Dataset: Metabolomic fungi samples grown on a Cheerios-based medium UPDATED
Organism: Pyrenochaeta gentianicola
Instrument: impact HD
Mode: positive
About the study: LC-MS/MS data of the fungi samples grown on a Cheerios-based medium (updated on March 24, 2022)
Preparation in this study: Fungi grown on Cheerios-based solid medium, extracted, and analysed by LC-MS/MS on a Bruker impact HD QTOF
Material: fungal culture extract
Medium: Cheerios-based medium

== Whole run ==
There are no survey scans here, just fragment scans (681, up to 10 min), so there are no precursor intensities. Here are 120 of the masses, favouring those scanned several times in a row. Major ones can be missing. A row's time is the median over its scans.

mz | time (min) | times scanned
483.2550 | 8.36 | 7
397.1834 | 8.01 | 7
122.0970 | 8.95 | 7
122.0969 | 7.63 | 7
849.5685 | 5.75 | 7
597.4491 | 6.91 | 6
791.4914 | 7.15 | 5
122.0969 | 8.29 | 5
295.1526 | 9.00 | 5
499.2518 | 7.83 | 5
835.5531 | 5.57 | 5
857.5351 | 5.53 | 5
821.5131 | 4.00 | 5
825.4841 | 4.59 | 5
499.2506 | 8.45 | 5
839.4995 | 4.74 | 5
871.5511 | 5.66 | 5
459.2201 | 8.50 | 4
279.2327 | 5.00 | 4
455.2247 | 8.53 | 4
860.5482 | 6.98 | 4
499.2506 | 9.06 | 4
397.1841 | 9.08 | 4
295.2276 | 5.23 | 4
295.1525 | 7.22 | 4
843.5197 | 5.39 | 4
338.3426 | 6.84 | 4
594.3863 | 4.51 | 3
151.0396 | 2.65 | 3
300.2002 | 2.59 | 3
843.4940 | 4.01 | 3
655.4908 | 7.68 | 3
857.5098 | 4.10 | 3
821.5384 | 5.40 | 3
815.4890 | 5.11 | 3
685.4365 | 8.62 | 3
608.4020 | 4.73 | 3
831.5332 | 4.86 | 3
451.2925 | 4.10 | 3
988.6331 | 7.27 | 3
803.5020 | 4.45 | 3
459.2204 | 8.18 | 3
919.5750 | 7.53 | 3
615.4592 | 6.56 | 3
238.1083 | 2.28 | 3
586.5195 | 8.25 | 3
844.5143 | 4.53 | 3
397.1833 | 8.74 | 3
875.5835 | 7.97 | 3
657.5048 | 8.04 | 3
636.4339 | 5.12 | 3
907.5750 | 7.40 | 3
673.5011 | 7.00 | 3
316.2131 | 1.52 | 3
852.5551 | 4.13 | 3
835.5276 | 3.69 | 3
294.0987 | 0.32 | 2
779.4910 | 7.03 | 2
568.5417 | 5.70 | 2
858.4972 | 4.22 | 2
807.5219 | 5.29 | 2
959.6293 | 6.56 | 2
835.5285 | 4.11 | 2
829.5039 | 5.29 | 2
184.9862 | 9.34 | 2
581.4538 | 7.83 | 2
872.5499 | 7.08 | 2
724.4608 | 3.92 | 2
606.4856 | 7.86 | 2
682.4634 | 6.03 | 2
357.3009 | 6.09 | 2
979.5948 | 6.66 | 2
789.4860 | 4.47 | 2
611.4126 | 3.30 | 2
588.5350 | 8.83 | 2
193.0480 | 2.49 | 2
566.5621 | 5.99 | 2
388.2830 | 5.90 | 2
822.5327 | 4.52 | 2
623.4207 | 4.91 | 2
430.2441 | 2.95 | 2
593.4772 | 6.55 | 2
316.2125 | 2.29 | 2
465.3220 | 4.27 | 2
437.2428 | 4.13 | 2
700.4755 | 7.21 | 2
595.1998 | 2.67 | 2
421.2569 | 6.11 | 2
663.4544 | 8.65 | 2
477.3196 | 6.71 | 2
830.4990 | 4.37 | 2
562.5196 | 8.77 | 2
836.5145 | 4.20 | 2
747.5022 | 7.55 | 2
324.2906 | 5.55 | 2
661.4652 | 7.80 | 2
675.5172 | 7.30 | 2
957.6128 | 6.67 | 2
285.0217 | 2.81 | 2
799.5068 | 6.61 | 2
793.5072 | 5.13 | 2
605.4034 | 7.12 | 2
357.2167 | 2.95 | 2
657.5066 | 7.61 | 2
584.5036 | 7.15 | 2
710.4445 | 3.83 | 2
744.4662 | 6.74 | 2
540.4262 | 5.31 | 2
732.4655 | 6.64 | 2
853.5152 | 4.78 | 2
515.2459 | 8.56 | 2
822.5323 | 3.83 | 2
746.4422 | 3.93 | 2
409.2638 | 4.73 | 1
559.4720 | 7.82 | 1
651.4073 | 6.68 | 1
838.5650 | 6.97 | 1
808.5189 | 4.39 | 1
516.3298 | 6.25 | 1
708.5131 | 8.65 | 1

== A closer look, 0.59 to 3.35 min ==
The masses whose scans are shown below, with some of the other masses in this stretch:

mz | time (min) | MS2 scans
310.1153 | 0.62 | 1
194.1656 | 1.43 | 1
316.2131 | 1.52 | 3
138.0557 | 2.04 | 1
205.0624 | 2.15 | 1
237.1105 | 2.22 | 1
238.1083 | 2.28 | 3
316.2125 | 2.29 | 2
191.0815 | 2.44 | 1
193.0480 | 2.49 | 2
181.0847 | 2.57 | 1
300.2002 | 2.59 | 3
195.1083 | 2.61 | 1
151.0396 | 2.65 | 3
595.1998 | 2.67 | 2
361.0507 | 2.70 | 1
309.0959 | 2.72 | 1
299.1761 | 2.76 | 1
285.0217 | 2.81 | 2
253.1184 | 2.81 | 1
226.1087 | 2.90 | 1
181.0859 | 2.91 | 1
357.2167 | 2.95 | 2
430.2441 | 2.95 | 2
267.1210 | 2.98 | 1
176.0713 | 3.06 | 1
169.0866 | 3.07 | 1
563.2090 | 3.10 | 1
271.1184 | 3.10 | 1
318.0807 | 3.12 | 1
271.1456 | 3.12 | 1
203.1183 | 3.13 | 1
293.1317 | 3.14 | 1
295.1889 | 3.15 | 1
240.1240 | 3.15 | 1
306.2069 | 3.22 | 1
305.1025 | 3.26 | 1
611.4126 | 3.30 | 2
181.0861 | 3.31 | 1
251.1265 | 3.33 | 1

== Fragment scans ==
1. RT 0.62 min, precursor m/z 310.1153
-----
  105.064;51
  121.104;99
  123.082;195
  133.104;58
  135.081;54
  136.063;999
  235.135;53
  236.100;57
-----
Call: Tentative composition C12H16N5O5+. (p = 0.50).
Assigned peaks:
  123.082: C8H11O+
  135.081: C9H11O+
  136.063: C5H6N5+
Chance of each structure for C12H15N5O5 [M+H]+:
  CCOC(=O)C1OC(n2cnc3c(N)ncnc32)C(O)C1O 0.22
  CC(=O)OCC1OC(n2cnc3c(N)ncnc32)C(O)C1O 0.08
  CC(=O)OC1C(O)C(CO)OC1n1cnc2c(N)ncnc21 0.03
  none of these 0.67

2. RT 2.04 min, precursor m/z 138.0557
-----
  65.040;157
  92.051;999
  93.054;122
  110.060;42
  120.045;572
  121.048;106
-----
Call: [M+H]+, C7H7NO2, Nc1ccccc1C(=O)O, 2-Aminobenzoic acid [level 2] Alternative with the same formula: 2-Pyridylacetic acid (O=C(O)Cc1ccccn1). (Benzenoids > Benzene and substituted derivatives).
Assigned peaks:
  92.051: C6H6N+ (CH2O2 lost)
  110.060: C6H8NO+ (CO lost)
  120.045: C7H6NO+ (H2O lost)

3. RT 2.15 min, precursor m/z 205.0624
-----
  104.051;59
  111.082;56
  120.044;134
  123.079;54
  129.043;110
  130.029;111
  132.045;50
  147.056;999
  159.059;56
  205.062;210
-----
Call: [M+H]+ of C10H8N2O3; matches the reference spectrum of n1(CC(=O)O)cnc2ccccc2c1=O. Belongs to Organoheterocyclic compounds / Diazanaphthalenes.
Assigned peaks:
  104.051: C7H6N+
  120.044: C7H6NO+ (C3H3NO2 lost)
  132.045: C8H6NO+ (C2H3NO2 lost)
  147.056: C8H7N2O+ (C2H2O2 lost)
  205.062: C10H9N2O3+ (precursor)

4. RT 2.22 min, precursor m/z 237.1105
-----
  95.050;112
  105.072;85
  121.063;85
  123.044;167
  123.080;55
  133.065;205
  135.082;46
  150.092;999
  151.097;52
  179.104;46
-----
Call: Tentative composition C11H18NaO4+. This scan alone may not settle the call. Much of the strong signal is not assigned to this ion.

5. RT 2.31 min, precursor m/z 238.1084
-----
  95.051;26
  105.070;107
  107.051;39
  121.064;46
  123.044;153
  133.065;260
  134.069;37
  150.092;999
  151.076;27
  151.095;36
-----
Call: C12H16NO4+; most likely C12H15NO4 as [M+H]+. No structure assigned. (p = 0.96). Likely class: Carboxylic acids and derivatives.
Assigned peaks:
  105.070: C8H9+
  121.064: C8H9O+
  133.065: C9H9O+
  150.092: C9H12NO+ (C3H4O3 lost)

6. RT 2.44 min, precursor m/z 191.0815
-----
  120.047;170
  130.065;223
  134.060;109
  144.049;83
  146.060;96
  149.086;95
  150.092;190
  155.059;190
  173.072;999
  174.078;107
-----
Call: Neutral losses: H2O to 173.072, 2 H2O to 155.059. Candidate ion formulas, none certain: C10H11N2O2+, score 0.94. Top candidate: [M+H]+ of C10H10N2O2. If C10H11N2O2+: assigned ions: 173.072 C10H9N2O+, 146.060 C9H8NO+, 134.060 C8H8NO+, 130.065 C9H8N+. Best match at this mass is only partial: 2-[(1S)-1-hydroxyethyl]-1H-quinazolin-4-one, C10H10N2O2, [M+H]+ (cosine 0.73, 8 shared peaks).

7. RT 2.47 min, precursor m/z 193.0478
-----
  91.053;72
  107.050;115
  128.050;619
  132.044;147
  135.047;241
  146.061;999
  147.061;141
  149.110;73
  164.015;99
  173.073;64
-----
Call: Composition C8H10NaO4+; not identified further. This ion alone may not settle the call. Much of the strong signal is not assigned to this ion.

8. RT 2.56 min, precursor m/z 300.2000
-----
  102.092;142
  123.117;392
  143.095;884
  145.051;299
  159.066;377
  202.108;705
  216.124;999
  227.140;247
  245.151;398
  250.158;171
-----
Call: Low-mass fragments fit 123.117 C9H15+, 102.092 C5H12NO+.

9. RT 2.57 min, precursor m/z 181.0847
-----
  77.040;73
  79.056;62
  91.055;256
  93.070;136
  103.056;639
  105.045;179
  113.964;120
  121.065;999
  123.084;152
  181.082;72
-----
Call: Tentative composition C8H14NaO3+. May be an in-source fragment. (p = 0.60).
Assigned peaks:
  91.055: C7H7+
  93.070: C7H9+
  121.065: C8H9O+

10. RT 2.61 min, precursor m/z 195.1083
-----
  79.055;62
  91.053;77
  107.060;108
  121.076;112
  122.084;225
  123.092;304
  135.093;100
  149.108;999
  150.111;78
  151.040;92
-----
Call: Unknown.

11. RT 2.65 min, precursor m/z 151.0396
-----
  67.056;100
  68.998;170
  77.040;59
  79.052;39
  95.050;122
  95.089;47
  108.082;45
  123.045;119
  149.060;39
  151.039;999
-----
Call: C8H7O3+; most likely C8H6O3 as [M+H]+. No structure assigned.

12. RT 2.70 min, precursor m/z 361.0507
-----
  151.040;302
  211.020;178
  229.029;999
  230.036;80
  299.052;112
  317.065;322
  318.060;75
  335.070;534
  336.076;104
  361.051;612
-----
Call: Reads as metal adduct ion. (p = 0.51)

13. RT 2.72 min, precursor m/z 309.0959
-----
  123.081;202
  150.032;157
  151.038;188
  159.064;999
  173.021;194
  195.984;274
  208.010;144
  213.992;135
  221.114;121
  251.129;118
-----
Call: Tentative composition C13H18NaO7+. (p = 0.54).
Assigned peaks:
  123.081: C8H11O+
  150.032: C8H6O3+•
  151.038: C6H8NaO3+
  159.064: C5H12NaO4+
  173.021: C8H6NaO3+
Chance of each structure for C13H18O7 [M+Na]+:
  2,3,4-trihydroxypentyl 2,4-dihydroxy-6-methylbenzoate, Cc1cc(O)cc(O)c1C(=O)OCC(O)C(O)C(C)O 0.07
  3,4,5-trihydroxypentan-2-yl 2,4-dihydroxy-6-methylbenzoate, Cc1cc(O)cc(O)c1C(=O)OC(C)C(O)C(O)CO 0.05
  none of these 0.88

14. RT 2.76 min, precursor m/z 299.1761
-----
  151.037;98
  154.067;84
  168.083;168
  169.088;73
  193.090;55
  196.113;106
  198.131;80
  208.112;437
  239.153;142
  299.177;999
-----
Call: Tentative composition C18H23N2O2+. This scan alone may not settle the call.

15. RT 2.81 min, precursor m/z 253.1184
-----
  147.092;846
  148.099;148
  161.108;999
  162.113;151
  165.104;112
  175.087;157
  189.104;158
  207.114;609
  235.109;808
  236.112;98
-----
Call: C12H17N2O4+; most likely C12H16N2O4 as [M+H]+. No structure assigned. (p = 0.99). Likely class: Diazines.
Assigned peaks:
  147.092: C9H11N2+
  161.108: C10H13N2+ (C2H4O4 lost)
  175.087: C10H11N2O+ (C2H6O3 lost)
  189.104: C11H13N2O+ (CH2O2 + H2O lost)
  207.114: C11H15N2O2+ (CH2O2 lost)
  235.109: C12H15N2O3+ (H2O lost)
Chance of each structure for C12H16N2O4 [M+H]+:
  3-ethyl-2,5-pyrazinedipropanoic acid, CCc1nc(CCC(=O)O)cnc1CCC(=O)O 0.43
  Cc1nc(CCC(=O)O)c(C)nc1CCC(=O)O 0.11
  O=C(O)CCCc1cnc(CCCC(=O)O)cn1 (in silico) 0.03
  none of these 0.43

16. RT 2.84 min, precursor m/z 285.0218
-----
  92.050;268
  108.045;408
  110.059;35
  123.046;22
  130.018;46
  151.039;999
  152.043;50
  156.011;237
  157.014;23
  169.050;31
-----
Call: Composition C10H10ClN4O2S+; not identified further.

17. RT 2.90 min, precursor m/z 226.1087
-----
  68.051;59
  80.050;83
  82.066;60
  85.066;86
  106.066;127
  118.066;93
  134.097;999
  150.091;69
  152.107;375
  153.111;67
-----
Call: C11H16NO4+; most likely C11H15NO4 as [M+H]+. No structure assigned. (p = 0.94).
Assigned peaks:
  80.050: C5H6N+
  85.066: C5H9O+
  106.066: C7H8N+
  118.066: C8H8N+
  134.097: C9H12N+ (C2H4O4 lost)
  150.091: C9H12NO+ (C2H4O3 lost)
  152.107: C9H14NO+ (C2H2O3 lost)

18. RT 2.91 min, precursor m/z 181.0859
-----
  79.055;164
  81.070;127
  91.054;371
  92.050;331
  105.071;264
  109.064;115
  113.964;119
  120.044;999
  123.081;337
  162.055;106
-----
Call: Tentative composition C10H13O3+. Much of the strong signal is not assigned to this ion.

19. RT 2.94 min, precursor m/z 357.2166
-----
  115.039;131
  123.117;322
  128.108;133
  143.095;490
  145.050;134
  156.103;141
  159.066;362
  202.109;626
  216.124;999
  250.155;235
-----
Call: Probably not a sample metabolite as such: magnesium adduct ion, MgC17H34N2O2Cl+. (p = 0.51)

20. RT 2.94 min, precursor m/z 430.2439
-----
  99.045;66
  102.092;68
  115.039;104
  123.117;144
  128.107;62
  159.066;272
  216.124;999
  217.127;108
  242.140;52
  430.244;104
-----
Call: Likely COC(=O)CCC(=O)OCCN1C(C)(C)CC(OC(=O)CCC(=O)OC)CC1(C)C (C21H35NO8, [M+H]+). (p = 0.78). Likely class: Carboxylic acids and derivatives.
Assigned peaks:
  99.045: C5H7O2+
  102.092: C5H12NO+
  115.039: C5H7O3+
  123.117: C9H15+
  128.107: C7H14NO+
  159.066: C7H11O4+
  216.124: C10H18NO4+
  242.140: C12H20NO4+
  430.244: C21H36NO8+ (precursor)
Chance of each structure for C21H35NO8 [M+H]+:
  COC(=O)CCC(=O)OCCN1C(C)(C)CC(OC(=O)CCC(=O)OC)CC1(C)C 0.78
  none of these 0.22

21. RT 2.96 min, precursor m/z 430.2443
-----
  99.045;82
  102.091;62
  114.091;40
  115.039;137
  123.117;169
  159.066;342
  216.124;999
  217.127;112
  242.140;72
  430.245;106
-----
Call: Likely COC(=O)CCC(=O)OCCN1C(C)(C)CC(OC(=O)CCC(=O)OC)CC1(C)C (C21H35NO8, [M+H]+). (p = 0.78). Likely class: Carboxylic acids and derivatives.
Assigned peaks:
  102.091: C5H12NO+
  115.039: C5H7O3+
  123.117: C9H15+
  159.066: C7H11O4+
  216.124: C10H18NO4+
  242.140: C12H20NO4+
  430.245: C21H36NO8+ (precursor)
Chance of each structure for C21H35NO8 [M+H]+:
  COC(=O)CCC(=O)OCCN1C(C)(C)CC(OC(=O)CCC(=O)OC)CC1(C)C 0.78
  none of these 0.22

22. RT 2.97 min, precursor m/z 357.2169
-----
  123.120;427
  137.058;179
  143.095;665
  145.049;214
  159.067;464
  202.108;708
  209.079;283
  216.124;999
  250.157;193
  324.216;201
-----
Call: Probably not a sample metabolite as such: magnesium adduct ion, MgC17H34N2O2Cl+. (p = 0.51)

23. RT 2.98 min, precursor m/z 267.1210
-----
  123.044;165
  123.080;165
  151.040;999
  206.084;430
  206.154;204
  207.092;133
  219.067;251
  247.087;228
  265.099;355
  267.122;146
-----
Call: Tentative composition C12H20NaO5+. This ion alone may not settle the call. Much of the strong signal is not assigned to this ion.

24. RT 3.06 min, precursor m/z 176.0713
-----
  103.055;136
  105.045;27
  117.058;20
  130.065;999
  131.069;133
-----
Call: Likely Indole-3-acetic acid, O=C(O)Cc1c[nH]c2ccccc12 (C10H9NO2, [M+H]+). (p = 0.71). Likely class: Indoles and derivatives.
Assigned peaks:
  103.055: C8H7+ (C2H3NO2 lost)
  130.065: C9H8N+ indolylmethyl (quinolinium)
Chance of each structure for C10H9NO2 [M+H]+:
  Indole-3-acetic acid, O=C(O)Cc1c[nH]c2ccccc12 0.71
  none of these 0.29

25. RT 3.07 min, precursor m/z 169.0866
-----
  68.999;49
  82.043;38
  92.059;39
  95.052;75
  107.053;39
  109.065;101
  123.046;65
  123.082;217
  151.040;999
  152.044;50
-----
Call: C9H13O3+; most likely C9H12O3 as [M+H]+. No structure assigned. Much of the strong signal is not assigned to this ion.

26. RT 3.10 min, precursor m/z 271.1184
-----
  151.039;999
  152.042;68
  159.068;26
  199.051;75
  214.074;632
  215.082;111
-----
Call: C13H19O6+; most likely C13H18O6 as [M+H]+. No structure assigned. (p = 0.75).
Assigned peaks:
  151.039: C8H7O3+
Chance of each structure for C13H18O6 [M+H]+:
  CCOC(=O)CC1C(C(=O)OC)=COC(C)C1C=O 0.11
  none of these 0.89

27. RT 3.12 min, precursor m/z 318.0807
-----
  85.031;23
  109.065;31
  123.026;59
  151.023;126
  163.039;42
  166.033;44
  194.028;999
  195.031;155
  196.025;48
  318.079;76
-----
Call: Tentative composition C16H16NO4S+. (p = 0.52).
Assigned peaks:
  163.039: C9H7O3+
  166.033: C8H8NOS+
  194.028: C9H8NO2S+
  318.079: C16H16NO4S+ (precursor)

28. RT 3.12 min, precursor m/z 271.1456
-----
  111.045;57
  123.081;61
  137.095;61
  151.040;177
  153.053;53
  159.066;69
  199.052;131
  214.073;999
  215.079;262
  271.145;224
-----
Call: [M+H]+ of C16H18N2O2; best candidate, uncertain: Quinolactacin A, CCC(C)C1N=C(O)c2c1n(C)c1ccccc1c2=O. This scan alone may not settle the call. (p = 0.64).
Assigned peaks:
  111.045: C6H7O2+
  123.081: C8H11O+
  214.073: C12H10N2O2+•
  271.145: C16H19N2O2+ (precursor)
Chance of each structure for C16H18N2O2 [M+H]+:
  Quinolactacin A, CCC(C)C1N=C(O)c2c1n(C)c1ccccc1c2=O 0.64
  none of these 0.36

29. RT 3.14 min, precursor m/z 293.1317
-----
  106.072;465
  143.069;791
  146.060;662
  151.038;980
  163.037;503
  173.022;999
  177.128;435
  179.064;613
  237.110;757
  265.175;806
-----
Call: Not annotated.

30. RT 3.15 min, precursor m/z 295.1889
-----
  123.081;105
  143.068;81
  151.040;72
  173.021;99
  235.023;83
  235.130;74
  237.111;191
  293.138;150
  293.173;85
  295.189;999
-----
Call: Tentative composition C15H28NaO4+.

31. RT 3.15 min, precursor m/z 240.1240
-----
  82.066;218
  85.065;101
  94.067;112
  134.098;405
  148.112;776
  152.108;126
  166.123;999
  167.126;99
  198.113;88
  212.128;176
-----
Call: C12H18NO4+; most likely C12H17NO4 as [M+H]+. No structure assigned. (p = 0.86).
Assigned peaks:
  82.066: C5H8N+
  85.065: C5H9O+
  148.112: C10H14N+ (C2H4O4 lost)
  152.108: C9H14NO+ (C3H4O3 lost)
  166.123: C10H16NO+ (C2H2O3 lost)
  198.113: C10H16NO3+ (C2H2O lost)
  212.128: C11H18NO3+ (CO lost)

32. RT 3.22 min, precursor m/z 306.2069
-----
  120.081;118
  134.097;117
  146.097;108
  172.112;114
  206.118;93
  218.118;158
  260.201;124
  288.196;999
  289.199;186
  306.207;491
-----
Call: C18H28NO3+; most likely C18H27NO3 as [M+H]+. No structure assigned. (p = 0.86).
Assigned peaks:
  120.081: C8H10N+
  134.097: C9H12N+
  146.097: C10H12N+
  172.112: C12H14N+
  206.118: C12H16NO2+
  218.118: C13H16NO2+ (C5H12O lost)
  260.201: C17H26NO+ (CH2O2 lost)
  288.196: C18H26NO2+ (H2O lost)
  306.207: C18H28NO3+ (precursor)

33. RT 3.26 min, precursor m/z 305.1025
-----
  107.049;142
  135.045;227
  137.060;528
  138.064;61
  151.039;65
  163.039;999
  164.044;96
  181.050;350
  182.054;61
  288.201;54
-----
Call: C16H17O6+; most likely C16H16O6 as [M+H]+. No structure assigned. (p = 0.98).
Assigned peaks:
  107.049: C7H7O+
  135.045: C8H7O2+
  137.060: C8H9O2+
  151.039: C8H7O3+
  163.039: C9H7O3+
  181.050: C9H9O4+

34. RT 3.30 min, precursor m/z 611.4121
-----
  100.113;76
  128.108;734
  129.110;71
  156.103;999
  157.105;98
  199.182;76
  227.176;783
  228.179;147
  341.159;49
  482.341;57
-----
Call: Low-mass fragments fit 156.103 C8H14NO2+, 128.108 C7H14NO+.

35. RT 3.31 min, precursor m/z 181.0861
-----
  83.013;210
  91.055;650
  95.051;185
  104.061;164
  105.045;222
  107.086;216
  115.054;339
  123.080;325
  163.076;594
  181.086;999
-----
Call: Tentative composition C10H13O3+. May be an in-source fragment. (p = 0.53).
Assigned peaks:
  83.013: C4H3O2+ (C6H10O lost)
  91.055: C7H7+ (C3H6O3 lost)
  107.086: C8H11+ (C2H2O3 lost)
  115.054: C9H7+
  163.076: C10H11O2+ (H2O lost)
  181.086: C10H13O3+ (precursor)

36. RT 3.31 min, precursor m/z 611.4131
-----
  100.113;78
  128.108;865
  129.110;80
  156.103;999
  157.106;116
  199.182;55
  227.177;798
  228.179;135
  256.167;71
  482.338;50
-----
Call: Low-mass fragments fit 156.103 C8H14NO2+, 128.108 C7H14NO+, 100.113 C6H14N+.

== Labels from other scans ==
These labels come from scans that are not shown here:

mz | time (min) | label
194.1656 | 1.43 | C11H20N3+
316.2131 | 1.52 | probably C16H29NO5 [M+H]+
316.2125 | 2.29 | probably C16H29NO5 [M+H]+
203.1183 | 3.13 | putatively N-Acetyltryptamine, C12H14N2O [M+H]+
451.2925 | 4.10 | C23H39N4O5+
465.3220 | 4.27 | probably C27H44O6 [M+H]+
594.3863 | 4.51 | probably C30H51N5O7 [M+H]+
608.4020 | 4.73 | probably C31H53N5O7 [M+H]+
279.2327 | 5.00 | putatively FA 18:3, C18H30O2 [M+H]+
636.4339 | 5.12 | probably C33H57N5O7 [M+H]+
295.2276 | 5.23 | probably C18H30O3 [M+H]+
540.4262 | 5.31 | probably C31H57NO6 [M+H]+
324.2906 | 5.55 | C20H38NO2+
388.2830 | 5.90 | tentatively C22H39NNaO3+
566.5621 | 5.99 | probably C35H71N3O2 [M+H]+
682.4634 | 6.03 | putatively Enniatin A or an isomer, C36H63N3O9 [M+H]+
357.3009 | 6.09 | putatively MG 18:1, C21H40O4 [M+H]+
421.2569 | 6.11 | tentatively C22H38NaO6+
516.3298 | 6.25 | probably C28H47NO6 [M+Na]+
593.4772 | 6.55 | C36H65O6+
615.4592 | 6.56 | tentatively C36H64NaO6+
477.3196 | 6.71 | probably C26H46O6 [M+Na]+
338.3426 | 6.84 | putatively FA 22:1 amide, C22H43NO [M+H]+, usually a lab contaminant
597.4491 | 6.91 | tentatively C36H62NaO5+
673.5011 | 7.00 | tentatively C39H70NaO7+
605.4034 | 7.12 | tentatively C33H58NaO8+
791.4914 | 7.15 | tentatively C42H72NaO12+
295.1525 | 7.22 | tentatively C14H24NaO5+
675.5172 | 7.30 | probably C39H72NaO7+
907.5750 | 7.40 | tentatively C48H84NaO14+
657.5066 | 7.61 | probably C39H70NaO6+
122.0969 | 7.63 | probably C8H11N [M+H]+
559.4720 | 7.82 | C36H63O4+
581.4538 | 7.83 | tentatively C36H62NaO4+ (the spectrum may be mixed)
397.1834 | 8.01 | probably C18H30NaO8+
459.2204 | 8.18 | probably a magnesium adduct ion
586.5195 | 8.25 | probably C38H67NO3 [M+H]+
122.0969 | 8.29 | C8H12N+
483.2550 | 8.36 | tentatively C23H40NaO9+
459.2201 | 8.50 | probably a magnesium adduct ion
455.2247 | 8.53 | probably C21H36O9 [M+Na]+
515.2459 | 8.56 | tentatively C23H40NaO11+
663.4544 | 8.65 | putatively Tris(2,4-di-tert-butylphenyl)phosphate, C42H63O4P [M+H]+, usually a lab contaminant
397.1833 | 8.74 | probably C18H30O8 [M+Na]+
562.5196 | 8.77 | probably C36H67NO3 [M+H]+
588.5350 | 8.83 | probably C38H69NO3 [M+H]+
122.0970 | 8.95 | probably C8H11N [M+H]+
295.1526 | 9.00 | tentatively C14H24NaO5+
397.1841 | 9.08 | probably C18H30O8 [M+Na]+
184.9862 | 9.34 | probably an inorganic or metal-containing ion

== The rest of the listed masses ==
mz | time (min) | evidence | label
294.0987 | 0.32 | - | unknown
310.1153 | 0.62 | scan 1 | tentatively C12H16N5O5+
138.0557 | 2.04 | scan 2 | putatively 2-Aminobenzoic acid or an isomer, C7H7NO2 [M+H]+
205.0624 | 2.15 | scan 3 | putatively O=C(O)Cn1cnc2ccccc2c1=O, C10H8N2O3 [M+H]+
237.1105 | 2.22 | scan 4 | tentatively C11H18NaO4+ (the spectrum may be mixed)
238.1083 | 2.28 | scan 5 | probably C12H15NO4 [M+H]+
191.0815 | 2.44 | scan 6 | unknown
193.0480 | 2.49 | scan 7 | probably C8H10NaO4+ (the spectrum may be mixed)
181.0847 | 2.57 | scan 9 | tentatively C8H14NaO3+
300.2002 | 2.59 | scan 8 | unknown
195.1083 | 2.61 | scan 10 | unknown
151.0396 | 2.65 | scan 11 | probably C8H6O3 [M+H]+
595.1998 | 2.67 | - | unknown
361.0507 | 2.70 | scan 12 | probably a metal adduct ion
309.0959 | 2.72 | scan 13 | tentatively C13H18NaO7+
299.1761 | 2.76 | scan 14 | tentatively C18H23N2O2+
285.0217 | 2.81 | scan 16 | probably C10H10ClN4O2S+
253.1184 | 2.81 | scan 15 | probably C12H16N2O4 [M+H]+
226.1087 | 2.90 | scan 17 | probably C11H15NO4 [M+H]+
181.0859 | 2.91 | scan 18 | tentatively C10H13O3+ (the spectrum may be mixed)
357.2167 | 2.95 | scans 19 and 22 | probably a magnesium adduct ion
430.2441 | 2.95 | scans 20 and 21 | likely COC(=O)CCC(=O)OCCN1C(C)(C)CC(OC(=O)CCC(=O)OC)CC1(C)C, C21H35NO8 [M+H]+, usually a lab contaminant
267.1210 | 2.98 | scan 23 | tentatively C12H20NaO5+ (the spectrum may be mixed)
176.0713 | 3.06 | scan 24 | likely Indole-3-acetic acid, C10H9NO2 [M+H]+
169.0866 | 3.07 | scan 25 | probably C9H12O3 [M+H]+ (the spectrum may be mixed)
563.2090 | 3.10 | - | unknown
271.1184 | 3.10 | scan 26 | probably C13H18O6 [M+H]+
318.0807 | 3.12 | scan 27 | tentatively C16H16NO4S+
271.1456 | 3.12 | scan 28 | tentatively Quinolactacin A, C16H18N2O2 [M+H]+
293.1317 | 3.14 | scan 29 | unknown
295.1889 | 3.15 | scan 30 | tentatively C15H28NaO4+
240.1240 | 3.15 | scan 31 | probably C12H17NO4 [M+H]+
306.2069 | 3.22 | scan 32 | probably C18H27NO3 [M+H]+
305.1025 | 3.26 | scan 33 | probably C16H16O6 [M+H]+
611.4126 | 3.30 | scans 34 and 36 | unknown
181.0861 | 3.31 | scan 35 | tentatively C10H13O3+
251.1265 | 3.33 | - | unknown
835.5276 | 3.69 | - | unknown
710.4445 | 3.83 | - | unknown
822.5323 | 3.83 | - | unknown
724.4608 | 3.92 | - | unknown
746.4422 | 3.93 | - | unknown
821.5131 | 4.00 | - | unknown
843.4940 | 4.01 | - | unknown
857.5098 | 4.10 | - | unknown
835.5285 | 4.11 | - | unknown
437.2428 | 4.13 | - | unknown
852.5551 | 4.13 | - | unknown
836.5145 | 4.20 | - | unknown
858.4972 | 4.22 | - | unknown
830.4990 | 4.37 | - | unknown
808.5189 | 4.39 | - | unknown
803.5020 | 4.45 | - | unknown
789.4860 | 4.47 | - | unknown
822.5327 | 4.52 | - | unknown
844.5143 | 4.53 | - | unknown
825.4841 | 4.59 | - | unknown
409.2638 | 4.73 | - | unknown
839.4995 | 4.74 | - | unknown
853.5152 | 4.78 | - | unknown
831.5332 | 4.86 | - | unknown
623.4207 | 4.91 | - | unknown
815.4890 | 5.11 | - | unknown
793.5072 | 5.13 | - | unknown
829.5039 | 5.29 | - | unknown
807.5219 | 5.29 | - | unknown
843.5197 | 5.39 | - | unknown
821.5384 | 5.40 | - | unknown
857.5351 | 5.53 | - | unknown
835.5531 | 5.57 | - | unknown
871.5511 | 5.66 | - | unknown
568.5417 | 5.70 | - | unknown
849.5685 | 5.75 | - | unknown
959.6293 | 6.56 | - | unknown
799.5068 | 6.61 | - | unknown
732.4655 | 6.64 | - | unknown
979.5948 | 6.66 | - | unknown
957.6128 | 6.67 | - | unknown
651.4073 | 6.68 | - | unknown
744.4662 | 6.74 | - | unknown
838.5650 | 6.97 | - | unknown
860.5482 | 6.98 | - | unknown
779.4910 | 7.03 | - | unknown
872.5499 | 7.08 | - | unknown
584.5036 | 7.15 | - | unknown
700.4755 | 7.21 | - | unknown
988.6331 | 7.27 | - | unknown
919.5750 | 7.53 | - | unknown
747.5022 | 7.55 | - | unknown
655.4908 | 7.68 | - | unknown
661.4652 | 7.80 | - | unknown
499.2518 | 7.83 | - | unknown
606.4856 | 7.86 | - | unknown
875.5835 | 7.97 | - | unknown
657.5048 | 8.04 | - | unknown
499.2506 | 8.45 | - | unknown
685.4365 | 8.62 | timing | probably [M+Na]+ of the molecule that gives 663.4544 (putatively Tris(2,4-di-tert-butylphenyl)phosphate), usually a lab contaminant
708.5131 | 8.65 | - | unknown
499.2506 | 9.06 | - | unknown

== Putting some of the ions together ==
- At 8.65 min, 2 masses probably come from one molecule, putatively Tris(2,4-di-tert-butylphenyl)phosphate (C42H63O4P), usually a lab contaminant: 663.4544 [M+H]+ and 685.4365 [M+Na]+.